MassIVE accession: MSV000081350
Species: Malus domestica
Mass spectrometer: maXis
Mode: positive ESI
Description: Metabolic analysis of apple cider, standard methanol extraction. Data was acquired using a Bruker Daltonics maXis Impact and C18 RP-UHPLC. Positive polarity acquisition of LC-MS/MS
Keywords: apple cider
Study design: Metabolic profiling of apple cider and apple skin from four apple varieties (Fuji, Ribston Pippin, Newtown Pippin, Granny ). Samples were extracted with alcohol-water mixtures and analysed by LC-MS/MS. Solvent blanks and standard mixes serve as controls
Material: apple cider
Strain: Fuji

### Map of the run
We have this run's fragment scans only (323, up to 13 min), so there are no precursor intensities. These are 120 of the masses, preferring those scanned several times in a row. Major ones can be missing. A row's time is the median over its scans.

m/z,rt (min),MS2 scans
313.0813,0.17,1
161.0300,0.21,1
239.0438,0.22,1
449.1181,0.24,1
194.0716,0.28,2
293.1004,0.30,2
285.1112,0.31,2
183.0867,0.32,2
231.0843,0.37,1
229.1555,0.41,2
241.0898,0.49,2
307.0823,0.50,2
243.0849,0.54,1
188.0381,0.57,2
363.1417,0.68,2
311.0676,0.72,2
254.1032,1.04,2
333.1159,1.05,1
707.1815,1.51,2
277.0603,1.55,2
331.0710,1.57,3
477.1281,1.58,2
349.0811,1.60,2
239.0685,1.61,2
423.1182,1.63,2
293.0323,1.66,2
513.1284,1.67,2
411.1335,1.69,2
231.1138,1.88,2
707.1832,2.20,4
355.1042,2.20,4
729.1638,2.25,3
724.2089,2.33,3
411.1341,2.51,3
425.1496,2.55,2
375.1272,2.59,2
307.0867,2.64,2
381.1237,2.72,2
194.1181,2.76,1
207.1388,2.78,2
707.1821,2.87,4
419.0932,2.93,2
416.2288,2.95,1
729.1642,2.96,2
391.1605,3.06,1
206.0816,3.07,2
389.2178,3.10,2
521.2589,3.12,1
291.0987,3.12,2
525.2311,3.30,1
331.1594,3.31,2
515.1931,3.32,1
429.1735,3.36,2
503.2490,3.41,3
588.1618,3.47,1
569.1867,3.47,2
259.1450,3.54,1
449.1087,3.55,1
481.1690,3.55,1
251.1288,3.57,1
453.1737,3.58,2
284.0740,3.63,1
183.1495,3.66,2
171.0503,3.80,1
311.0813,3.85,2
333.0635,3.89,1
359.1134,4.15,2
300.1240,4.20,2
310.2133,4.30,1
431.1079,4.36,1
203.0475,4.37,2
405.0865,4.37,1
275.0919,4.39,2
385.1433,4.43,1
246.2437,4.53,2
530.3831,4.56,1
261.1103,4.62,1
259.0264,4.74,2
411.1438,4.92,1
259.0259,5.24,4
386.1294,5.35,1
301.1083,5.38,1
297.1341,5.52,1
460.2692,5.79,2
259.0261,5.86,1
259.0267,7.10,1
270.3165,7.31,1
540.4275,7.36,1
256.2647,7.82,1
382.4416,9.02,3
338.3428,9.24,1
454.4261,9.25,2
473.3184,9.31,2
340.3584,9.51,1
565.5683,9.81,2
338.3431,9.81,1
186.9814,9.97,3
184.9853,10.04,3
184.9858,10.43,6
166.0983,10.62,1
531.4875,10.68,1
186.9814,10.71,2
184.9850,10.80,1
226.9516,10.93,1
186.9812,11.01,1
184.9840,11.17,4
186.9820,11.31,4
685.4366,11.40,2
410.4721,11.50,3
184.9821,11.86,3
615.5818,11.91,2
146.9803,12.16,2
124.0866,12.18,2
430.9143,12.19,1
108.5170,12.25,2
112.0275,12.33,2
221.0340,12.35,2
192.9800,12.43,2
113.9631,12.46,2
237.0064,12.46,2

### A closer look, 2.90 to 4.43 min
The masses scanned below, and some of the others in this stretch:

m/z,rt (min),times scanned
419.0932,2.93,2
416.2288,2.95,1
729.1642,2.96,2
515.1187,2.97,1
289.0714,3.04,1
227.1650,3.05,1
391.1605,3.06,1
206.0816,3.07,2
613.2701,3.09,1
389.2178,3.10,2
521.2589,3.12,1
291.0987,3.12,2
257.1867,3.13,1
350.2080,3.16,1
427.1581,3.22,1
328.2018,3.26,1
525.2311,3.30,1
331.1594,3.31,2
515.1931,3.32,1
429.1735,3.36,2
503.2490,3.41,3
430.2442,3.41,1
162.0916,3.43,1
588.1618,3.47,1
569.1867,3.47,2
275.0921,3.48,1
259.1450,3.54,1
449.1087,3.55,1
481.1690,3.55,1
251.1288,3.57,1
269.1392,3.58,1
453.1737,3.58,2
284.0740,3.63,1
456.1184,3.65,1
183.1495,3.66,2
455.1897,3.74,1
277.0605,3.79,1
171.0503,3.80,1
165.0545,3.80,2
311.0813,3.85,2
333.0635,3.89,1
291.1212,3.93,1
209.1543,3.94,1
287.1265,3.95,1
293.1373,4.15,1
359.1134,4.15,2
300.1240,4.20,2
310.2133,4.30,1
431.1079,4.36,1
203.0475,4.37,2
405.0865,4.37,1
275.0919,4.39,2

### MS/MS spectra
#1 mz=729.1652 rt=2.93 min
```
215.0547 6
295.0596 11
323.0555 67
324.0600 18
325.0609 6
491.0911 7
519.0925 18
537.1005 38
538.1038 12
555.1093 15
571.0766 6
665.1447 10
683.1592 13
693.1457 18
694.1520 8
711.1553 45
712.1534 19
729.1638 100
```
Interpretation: Ion formula probably C32H34NaO18+. Estimated probability 0.59.
Structure candidates for C32H34O18 [M+Na]+, most likely first:
O=C(OC1CC(O)(C(=O)O)CC(O)C1O)C1=Cc2cc(O)c(O)cc2C(c2ccc(O)c(O)c2)C1C(=O)OC1CC(O)(C(=O)O)CC(O)C1O (0.14)
O=C(C=Cc1cc(O)c2c(c1)C(C(=O)OC1CC(O)(C(=O)O)CC(O)C1O)C(c1ccc(O)c(O)c1)O2)OC1CC(O)(C(=O)O)CC(O)C1O (0.07)
O=C(C=Cc1cc(O)c2c(c1)C(c1ccc(O)c(O)c1)C(C(=O)OC1CC(O)(C(=O)O)CC(O)C1O)O2)OC1CC(O)(C(=O)O)CC(O)C1O (0.05)
O=C(C=Cc1cc(O)c(O)c(-c2cc(C=CC(=O)OC3CC(O)(C(=O)O)CC(O)C3O)cc(O)c2O)c1)OC1CC(O)(C(=O)O)CC(O)C1O (0.04)
O=C(C=Cc1ccc(O)c2c1C(C(=O)OC1CC(O)(C(=O)O)CC(O)C1O)C(c1ccc(O)c(O)c1)O2)OC1CC(O)(C(=O)O)CC(O)C1O (0.03)
none of these (0.67)
Fragment ions:
m/z 215.0547 C9H11O6+
m/z 295.0596 C17H11O5+
m/z 323.0555 C18H11O6+
m/z 519.0925 C18H24NaO16+
m/z 555.1093 C25H24NaO13+
m/z 665.1447 C31H30NaO15+
m/z 683.1592 C31H32NaO16+
m/z 711.1553 C32H32NaO17+
m/z 729.1638 C32H34NaO18+ precursor

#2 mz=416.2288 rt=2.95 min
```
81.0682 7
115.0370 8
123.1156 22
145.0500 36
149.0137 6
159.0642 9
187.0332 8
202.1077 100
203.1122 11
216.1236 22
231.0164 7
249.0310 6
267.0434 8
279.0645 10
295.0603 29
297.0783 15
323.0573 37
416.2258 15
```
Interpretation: Likely formula C20H33NO8 ([M+H]+, ion C20H34NO8+). This scan alone may not settle the call. Estimated probability 0.89.
Fragment ions:
m/z 145.0500 C6H9O4+
m/z 159.0642 C7H11O4+
m/z 202.1077 C9H16NO4+
m/z 216.1236 C10H18NO4+
m/z 416.2258 C20H34NO8+ precursor

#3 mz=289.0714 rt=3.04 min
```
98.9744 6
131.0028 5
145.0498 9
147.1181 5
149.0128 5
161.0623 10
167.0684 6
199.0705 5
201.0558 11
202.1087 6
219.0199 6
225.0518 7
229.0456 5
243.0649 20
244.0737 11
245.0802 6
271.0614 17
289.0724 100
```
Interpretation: Precursor loses CO2 to 245.0802, CH2O2 to 243.0649.

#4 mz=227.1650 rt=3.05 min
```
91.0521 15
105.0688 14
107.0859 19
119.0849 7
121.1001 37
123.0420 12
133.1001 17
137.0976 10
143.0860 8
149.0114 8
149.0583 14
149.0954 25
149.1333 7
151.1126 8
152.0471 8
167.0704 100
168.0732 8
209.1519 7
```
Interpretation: Ion formula probably C13H23O3+. This spectrum alone may not be enough to confirm it. Much of the strong signal is not assigned to this ion.

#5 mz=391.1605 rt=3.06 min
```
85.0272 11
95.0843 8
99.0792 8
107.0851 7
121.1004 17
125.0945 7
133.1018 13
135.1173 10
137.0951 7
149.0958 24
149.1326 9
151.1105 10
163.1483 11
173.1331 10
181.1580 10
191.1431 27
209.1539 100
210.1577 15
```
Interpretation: Small ions: 173.1331 C13H17+, 163.1483 C12H19+, 149.1326 C11H17+, 149.0958 C10H13O+, 135.1173 C10H15+, 133.1018 C10H13+, 121.1004 C9H13+, 107.0851 C8H11+.

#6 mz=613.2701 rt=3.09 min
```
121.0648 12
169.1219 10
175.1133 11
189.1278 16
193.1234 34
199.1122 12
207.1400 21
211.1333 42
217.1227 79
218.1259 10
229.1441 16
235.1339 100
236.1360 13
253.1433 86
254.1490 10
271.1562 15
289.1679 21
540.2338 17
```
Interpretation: Likely formula C26H44O16 ([M+H]+, ion C26H45O16+). This ion alone may not settle the call. Estimated probability 0.76.
Fragment ions:
m/z 121.0648 C8H9O+
m/z 169.1219 C10H17O2+
m/z 189.1278 C13H17O+
m/z 199.1122 C14H15O+
m/z 211.1333 C12H19O3+
m/z 217.1227 C14H17O2+
m/z 229.1441 C12H21O4+
m/z 253.1433 C14H21O4+

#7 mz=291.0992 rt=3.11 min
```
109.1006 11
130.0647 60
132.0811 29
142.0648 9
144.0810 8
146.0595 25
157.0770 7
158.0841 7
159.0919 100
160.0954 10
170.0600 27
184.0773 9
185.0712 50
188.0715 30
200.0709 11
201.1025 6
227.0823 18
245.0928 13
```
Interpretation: [M+H]+ of C14H14N2O5; best candidate, uncertain: Malonyltryptophan, O=C(O)CC(=O)NC(Cc1c[nH]c2ccccc12)C(=O)O. Estimated probability 0.66. Likely class: Carboxylic acids and derivatives.
Structure candidates for C14H14N2O5 [M+H]+, most likely first:
Malonyltryptophan, O=C(O)CC(=O)NC(Cc1c[nH]c2ccccc12)C(=O)O (0.66)
none of these (0.34)
Fragment ions:
m/z 130.0647 C9H8N+
m/z 132.0811 C9H10N+
m/z 142.0648 C10H8N+
m/z 144.0810 C10H10N+
m/z 146.0595 C9H8NO+
m/z 159.0919 C10H11N2+
m/z 170.0600 C11H8NO+
m/z 185.0712 C11H9N2O+
m/z 200.0709 C12H10NO2+
m/z 201.1025 C12H13N2O+
m/z 227.0823 C13H11N2O2+
m/z 245.0928 C13H13N2O3+

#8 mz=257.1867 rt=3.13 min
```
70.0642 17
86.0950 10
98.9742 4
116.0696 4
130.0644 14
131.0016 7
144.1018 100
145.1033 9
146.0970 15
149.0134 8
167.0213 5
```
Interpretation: Likely formula C13H24N2O3 ([M+H]+, ion C13H25N2O3+). Estimated probability 0.97. Likely class: Carboxylic acids and derivatives.
Structure candidates for C13H24N2O3 [M+H]+, most likely first:
CCOC(=O)C1CCCN1C(=O)C(N)C(C)CC (0.08)
CCOC(=O)C1CCCN1C(=O)C(N)CC(C)C (in silico) (0.07)
none of these (0.85)
Fragment ions:
m/z 70.0642 C4H8N+
m/z 116.0696 C5H10NO2+
m/z 130.0644 C9H8N+
m/z 144.1018 C7H14NO2+
m/z 146.0970 C10H12N+

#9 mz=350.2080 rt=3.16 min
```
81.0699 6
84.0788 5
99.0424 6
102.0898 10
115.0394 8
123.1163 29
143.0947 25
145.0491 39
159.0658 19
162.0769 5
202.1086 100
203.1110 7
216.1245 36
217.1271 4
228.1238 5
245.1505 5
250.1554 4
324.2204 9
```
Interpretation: Likely formula C18H27N3O4 ([M+H]+, ion C18H28N3O4+). This scan alone may not settle the call. Estimated probability 0.78.
Fragment ions:
m/z 81.0699 C6H9+
m/z 115.0394 C5H7O3+
m/z 123.1163 C9H15+
m/z 145.0491 C6H9O4+
m/z 159.0658 C7H11O4+
m/z 216.1245 C13H16N2O+•
m/z 228.1238 C11H18NO4+
m/z 245.1505 C11H21N2O4+
m/z 250.1554 C13H20N3O2+

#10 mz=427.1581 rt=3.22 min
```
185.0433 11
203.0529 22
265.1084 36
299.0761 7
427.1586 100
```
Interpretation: Likely formula C18H28O10 ([M+Na]+, ion C18H28NaO10+). Estimated probability 0.99.
Structure candidates for C18H28O10 [M+Na]+, most likely first:
CC(=CC=CCC(C)C(CC(=O)O)OC1OC(CO)C(O)C(O)C1O)C(=O)O (0.10)
COc1cc(C(O)C(C)OC2OC(CO)C(O)C(O)C2O)cc(OC)c1OC (0.04)
none of these (0.86)
Fragment ions:
m/z 185.0433 C8H9O5+
m/z 203.0529 C6H12NaO6+
m/z 299.0761 C13H15O8+
m/z 427.1586 C18H28NaO10+ precursor

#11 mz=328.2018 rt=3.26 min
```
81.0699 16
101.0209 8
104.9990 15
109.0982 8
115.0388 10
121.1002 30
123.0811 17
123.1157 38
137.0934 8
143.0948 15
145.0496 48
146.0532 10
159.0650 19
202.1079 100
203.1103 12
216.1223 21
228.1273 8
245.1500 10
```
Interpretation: Small ions: 123.0811 C8H11O+, 121.1002 C9H13+, 115.0388 C5H7O3+, 81.0699 C6H9+.

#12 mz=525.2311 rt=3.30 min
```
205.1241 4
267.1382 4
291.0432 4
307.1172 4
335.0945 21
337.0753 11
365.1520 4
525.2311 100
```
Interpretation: Likely formula C24H38O11 ([M+Na]+, ion C24H38NaO11+). This scan alone may not settle the call. Estimated probability 0.91.
Structure candidates for C24H38O11 [M+Na]+, most likely first:
CC1=C(C=CC(C)OC2OC(COC3OCC(O)C(O)C3O)C(O)C(O)C2O)C(C)(C)CC(=O)C1 (0.14)
CC(=O)C=CC1=C(C)CC(OC2OC(COC3OCC(O)(CO)C3O)C(O)C(O)C2O)CC1(C)C (0.04)
CC(=O)C=CC1=C(C)C(OC2OC(COC3OC(CO)C(O)C3O)C(O)C(O)C2O)CCC1(C)C (0.04)
none of these (0.78)
Fragment ions:
m/z 267.1382 C18H19O2+
m/z 307.1172 C16H19O6+
m/z 335.0945 C11H20NaO10+
m/z 525.2311 C24H38NaO11+ precursor

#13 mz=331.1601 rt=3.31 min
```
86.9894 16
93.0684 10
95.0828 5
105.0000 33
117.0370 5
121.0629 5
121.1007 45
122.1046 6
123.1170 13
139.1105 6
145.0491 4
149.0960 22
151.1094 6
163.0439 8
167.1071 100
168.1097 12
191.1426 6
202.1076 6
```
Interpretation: Small ions: 123.1170 C9H15+, 121.1007 C9H13+.

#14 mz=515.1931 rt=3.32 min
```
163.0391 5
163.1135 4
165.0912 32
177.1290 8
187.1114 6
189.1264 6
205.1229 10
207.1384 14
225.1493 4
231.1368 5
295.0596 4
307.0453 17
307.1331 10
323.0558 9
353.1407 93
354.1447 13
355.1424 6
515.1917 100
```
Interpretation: Ion formula probably C22H36NaO10S+. Estimated probability 0.64.
Fragment ions:
m/z 163.0391 C9H7O3+
m/z 165.0912 C10H13O2+
m/z 187.1114 C13H15O+
m/z 189.1264 C13H17O+
m/z 205.1229 C13H17O2+
m/z 207.1384 C13H19O2+
m/z 225.1493 C13H21O3+
m/z 231.1368 C15H19O2+
m/z 295.0596 C12H16NaO5S+
m/z 307.0453 C9H16NaO8S+
m/z 307.1331 C15H24NaO3S+
m/z 323.0558 C13H16NaO6S+
m/z 515.1917 C22H36NaO10S+ precursor

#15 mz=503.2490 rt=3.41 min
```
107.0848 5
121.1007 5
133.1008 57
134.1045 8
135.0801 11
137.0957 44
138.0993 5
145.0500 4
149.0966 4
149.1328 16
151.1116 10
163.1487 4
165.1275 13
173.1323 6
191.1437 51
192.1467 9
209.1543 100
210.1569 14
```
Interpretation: Tentatively CC1=C(C=CC(C)OC2OC(COC3OCC(O)C(O)C3O)C(O)C(O)C2O)C(C)(C)CC(=O)C1 or a related isomer (C24H38O11, [M+H]+). Estimated probability 0.51. Likely class: Fatty Acyls.
Structure candidates for C24H38O11 [M+H]+, most likely first:
CC1=C(C=CC(C)OC2OC(COC3OCC(O)C(O)C3O)C(O)C(O)C2O)C(C)(C)CC(=O)C1 (0.25)
CC1=CC(=O)CC(C)(C)C1C=CC(C)OC1OC(COC2OC(CO)C(O)C2O)C(O)C(O)C1O (0.07)
CC1=C(C=CC(C)OC2OC(CO)C(O)C(O)C2OC2OCC(O)(CO)C2O)C(C)(C)CC(=O)C1 (0.05)
3-Oxo-alpha-ionol 9-[apiosyl-(1->6)-glucoside], CC1=CC(=O)CC(C)(C)C1C=CC(C)OC1OC(COC2OCC(O)(CO)C2O)C(O)C(O)C1O (0.03)
none of these (0.60)
Fragment ions:
m/z 107.0848 C8H11+
m/z 121.1007 C9H13+
m/z 133.1008 C10H13+
m/z 135.0801 C9H11O+
m/z 137.0957 C9H13O+
m/z 149.1328 C11H17+
m/z 151.1116 C10H15O+
m/z 165.1275 C11H17O+
m/z 173.1323 C13H17+
m/z 191.1437 C13H19O+
m/z 209.1543 C13H21O2+

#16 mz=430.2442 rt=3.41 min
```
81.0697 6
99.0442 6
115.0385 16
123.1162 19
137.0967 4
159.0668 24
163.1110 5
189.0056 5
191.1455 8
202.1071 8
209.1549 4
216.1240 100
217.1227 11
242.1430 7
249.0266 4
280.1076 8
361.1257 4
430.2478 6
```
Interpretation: Composition C21H36NO8+; not identified further.

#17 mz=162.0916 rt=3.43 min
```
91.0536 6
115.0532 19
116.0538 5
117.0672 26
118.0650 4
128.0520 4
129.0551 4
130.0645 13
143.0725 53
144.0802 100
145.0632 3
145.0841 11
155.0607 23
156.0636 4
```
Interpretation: Likely Indole-3-ethanol, OCCc1c[nH]c2ccccc12 (C10H11NO, [M+H]+). Estimated probability 0.77. Likely class: Indoles and derivatives.
Structure candidates for C10H11NO [M+H]+, most likely first:
Indole-3-ethanol, OCCc1c[nH]c2ccccc12 (0.77)
none of these (0.23)
Fragment ions:
m/z 91.0536 C7H7+
m/z 115.0532 C9H7+
m/z 118.0650 C8H8N+
m/z 130.0645 C9H8N+ indolylmethyl (quinolinium)
m/z 143.0725 C10H9N+•
m/z 144.0802 C10H10N+

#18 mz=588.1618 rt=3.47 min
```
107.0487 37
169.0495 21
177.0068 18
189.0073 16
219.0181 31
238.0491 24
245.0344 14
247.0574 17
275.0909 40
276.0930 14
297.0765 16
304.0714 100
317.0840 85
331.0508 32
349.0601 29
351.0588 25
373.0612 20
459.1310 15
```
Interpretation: Formula candidates: C21H36NO14P2+, score 0.28.

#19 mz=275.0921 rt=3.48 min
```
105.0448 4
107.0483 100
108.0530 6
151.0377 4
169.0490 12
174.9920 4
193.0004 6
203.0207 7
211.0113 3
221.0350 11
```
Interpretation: [M+H]+ of C15H14O5; probably phloretin, O=C(CCc1ccc(O)cc1)c1c(O)cc(O)cc1O or a near isomer. Estimated probability 0.80. Likely class: Linear 1,3-diarylpropanoids.
Structure candidates for C15H14O5 [M+H]+, most likely first:
phloretin, O=C(CCc1ccc(O)cc1)c1c(O)cc(O)cc1O (0.42)
none of these (0.58)
Fragment ions:
m/z 107.0483 C7H7O+
m/z 169.0490 C8H9O4+

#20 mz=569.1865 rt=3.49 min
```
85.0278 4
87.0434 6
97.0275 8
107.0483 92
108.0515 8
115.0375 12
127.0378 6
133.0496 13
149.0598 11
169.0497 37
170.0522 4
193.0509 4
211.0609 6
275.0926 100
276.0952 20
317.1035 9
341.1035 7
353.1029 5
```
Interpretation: Composition C26H33O14+; not identified further. Estimated probability 1.00. Likely class: Flavonoids.
Fragment ions:
m/z 85.0278 C4H5O2+
m/z 87.0434 C4H7O2+
m/z 97.0275 C5H5O2+
m/z 107.0483 C7H7O+
m/z 127.0378 C6H7O3+
m/z 133.0496 C5H9O4+
m/z 149.0598 C9H9O2+
m/z 169.0497 C8H9O4+
m/z 211.0609 C10H11O5+

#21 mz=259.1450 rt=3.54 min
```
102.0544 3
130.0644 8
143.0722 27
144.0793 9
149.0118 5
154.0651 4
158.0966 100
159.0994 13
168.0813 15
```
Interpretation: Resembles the [M+H]+ spectrum of methyl (1R,3S)-1-methyl-2,3,4,9-tetrahydro-1H-pyrido[3,4-b]indole-3-carboxylate (COC(=O)C1Cc2c([nH]c3ccccc23)C(C)N1, m/z 245.1285); the precursor differs by +CH2. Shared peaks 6, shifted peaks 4. So [M+H]+ of C15H18N2O2. Suggests one more CH2 (methylated form or homolog). The link is tentative.
Fragment ions:
m/z 102.0544 C4H8NO2+
m/z 130.0644 C9H8N+
m/z 143.0722 C10H9N+•
m/z 154.0651 C11H8N+
m/z 158.0966 C11H12N+
m/z 168.0813 C12H10N+

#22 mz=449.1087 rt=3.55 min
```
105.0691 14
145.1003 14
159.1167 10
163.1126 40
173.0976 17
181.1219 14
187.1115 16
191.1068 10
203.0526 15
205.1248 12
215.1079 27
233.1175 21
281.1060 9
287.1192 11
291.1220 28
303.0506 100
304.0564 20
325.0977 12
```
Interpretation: Composition C21H21O11+; not identified further.

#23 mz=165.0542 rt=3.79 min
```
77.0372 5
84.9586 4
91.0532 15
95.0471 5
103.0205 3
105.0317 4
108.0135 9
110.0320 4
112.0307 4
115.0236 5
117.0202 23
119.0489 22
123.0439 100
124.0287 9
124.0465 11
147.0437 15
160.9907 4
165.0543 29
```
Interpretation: Composition C9H9O3+; not identified further. Estimated probability 1.00.
Fragment ions:
m/z 91.0532 C7H7+
m/z 119.0489 C8H7O+
m/z 123.0439 C7H7O2+
m/z 147.0437 C9H7O2+
m/z 165.0543 C9H9O3+ precursor

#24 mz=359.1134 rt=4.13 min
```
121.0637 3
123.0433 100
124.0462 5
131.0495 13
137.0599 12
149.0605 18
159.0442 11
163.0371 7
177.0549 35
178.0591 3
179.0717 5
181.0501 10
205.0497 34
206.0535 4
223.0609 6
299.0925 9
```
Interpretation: Composition C19H19O7+; not identified further. Estimated probability 0.98.
Fragment ions:
m/z 123.0433 C7H7O2+
m/z 131.0495 C9H7O+
m/z 137.0599 C8H9O2+
m/z 149.0605 C9H9O2+
m/z 159.0442 C10H7O2+
m/z 177.0549 C10H9O3+
m/z 181.0501 C9H9O4+
m/z 205.0497 C11H9O4+
m/z 223.0609 C11H11O5+
m/z 299.0925 C17H15O5+

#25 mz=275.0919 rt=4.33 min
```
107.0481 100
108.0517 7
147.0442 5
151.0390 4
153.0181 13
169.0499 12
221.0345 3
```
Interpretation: Composition C15H15O5+; not identified further. Estimated probability 1.00. Likely class: Linear 1,3-diarylpropanoids.
Fragment ions:
m/z 107.0481 C7H7O+
m/z 147.0442 C9H7O2+
m/z 151.0390 C8H7O3+
m/z 153.0181 C7H5O4+
m/z 169.0499 C8H9O4+

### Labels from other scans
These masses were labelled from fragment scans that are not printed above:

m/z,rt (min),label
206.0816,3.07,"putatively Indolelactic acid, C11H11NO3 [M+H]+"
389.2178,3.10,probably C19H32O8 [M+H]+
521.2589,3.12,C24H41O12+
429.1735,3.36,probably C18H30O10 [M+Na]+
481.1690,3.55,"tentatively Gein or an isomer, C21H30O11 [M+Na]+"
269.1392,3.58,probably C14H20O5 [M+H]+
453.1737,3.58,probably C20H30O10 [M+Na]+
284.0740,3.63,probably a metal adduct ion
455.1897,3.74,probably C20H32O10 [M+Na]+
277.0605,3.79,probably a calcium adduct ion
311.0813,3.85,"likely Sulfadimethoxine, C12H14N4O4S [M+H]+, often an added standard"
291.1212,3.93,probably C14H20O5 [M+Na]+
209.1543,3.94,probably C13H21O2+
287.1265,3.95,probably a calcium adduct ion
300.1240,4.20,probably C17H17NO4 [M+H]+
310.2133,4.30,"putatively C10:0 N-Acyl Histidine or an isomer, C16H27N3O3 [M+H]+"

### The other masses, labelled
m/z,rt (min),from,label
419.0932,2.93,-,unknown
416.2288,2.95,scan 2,probably C20H33NO8 [M+H]+
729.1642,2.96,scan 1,tentatively C32H34NaO18+
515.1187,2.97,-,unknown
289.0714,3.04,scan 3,unknown
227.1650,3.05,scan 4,tentatively C13H23O3+ (the spectrum may be mixed)
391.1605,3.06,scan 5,unknown
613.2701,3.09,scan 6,probably C26H44O16 [M+H]+
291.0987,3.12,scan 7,"tentatively Malonyltryptophan, C14H14N2O5 [M+H]+"
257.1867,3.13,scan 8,probably C13H24N2O3 [M+H]+
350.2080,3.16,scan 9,probably C18H27N3O4 [M+H]+
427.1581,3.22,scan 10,probably C18H28O10 [M+Na]+
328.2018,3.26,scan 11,unknown
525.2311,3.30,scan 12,probably C24H38O11 [M+Na]+
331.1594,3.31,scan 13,unknown
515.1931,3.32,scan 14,tentatively C22H36NaO10S+
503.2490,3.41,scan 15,"tentatively CC1=C(C=CC(C)OC2OC(COC3OCC(O)C(O)C3O)C(O)C(O)C2O)C(C)(C)CC(=O)C1 or an isomer, C24H38O11 [M+H]+"
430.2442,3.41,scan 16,probably C21H36NO8+
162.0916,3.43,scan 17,"likely Indole-3-ethanol, C10H11NO [M+H]+"
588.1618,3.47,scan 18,unknown
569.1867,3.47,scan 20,C26H33O14+
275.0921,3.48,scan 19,"likely phloretin or an isomer, C15H14O5 [M+H]+"
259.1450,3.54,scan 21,probably C15H18N2O2 [M+H]+
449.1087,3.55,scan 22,probably C21H21O11+
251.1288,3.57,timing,probably [M+H-H2O]+ of the molecule that gives 269.1392 (C14H20O5)
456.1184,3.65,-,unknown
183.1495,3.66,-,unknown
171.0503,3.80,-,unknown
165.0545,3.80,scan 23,C9H9O3+
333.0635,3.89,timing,"probably [M+Na]+ of the molecule that gives 311.0813 (likely Sulfadimethoxine), often an added standard"
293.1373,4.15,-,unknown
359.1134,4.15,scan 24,C19H19O7+
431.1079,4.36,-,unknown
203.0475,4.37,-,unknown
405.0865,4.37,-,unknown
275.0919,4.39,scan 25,C15H15O5+

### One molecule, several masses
- At 3.58 min, 2 masses probably come from one molecule, C14H20O5: 269.1392 [M+H]+ and 251.1288 [M+H-H2O]+.
- At 3.85 min, 2 masses probably come from one molecule, likely Sulfadimethoxine (C12H14N4O4S), often an added standard: 311.0813 [M+H]+ and 333.0635 [M+Na]+.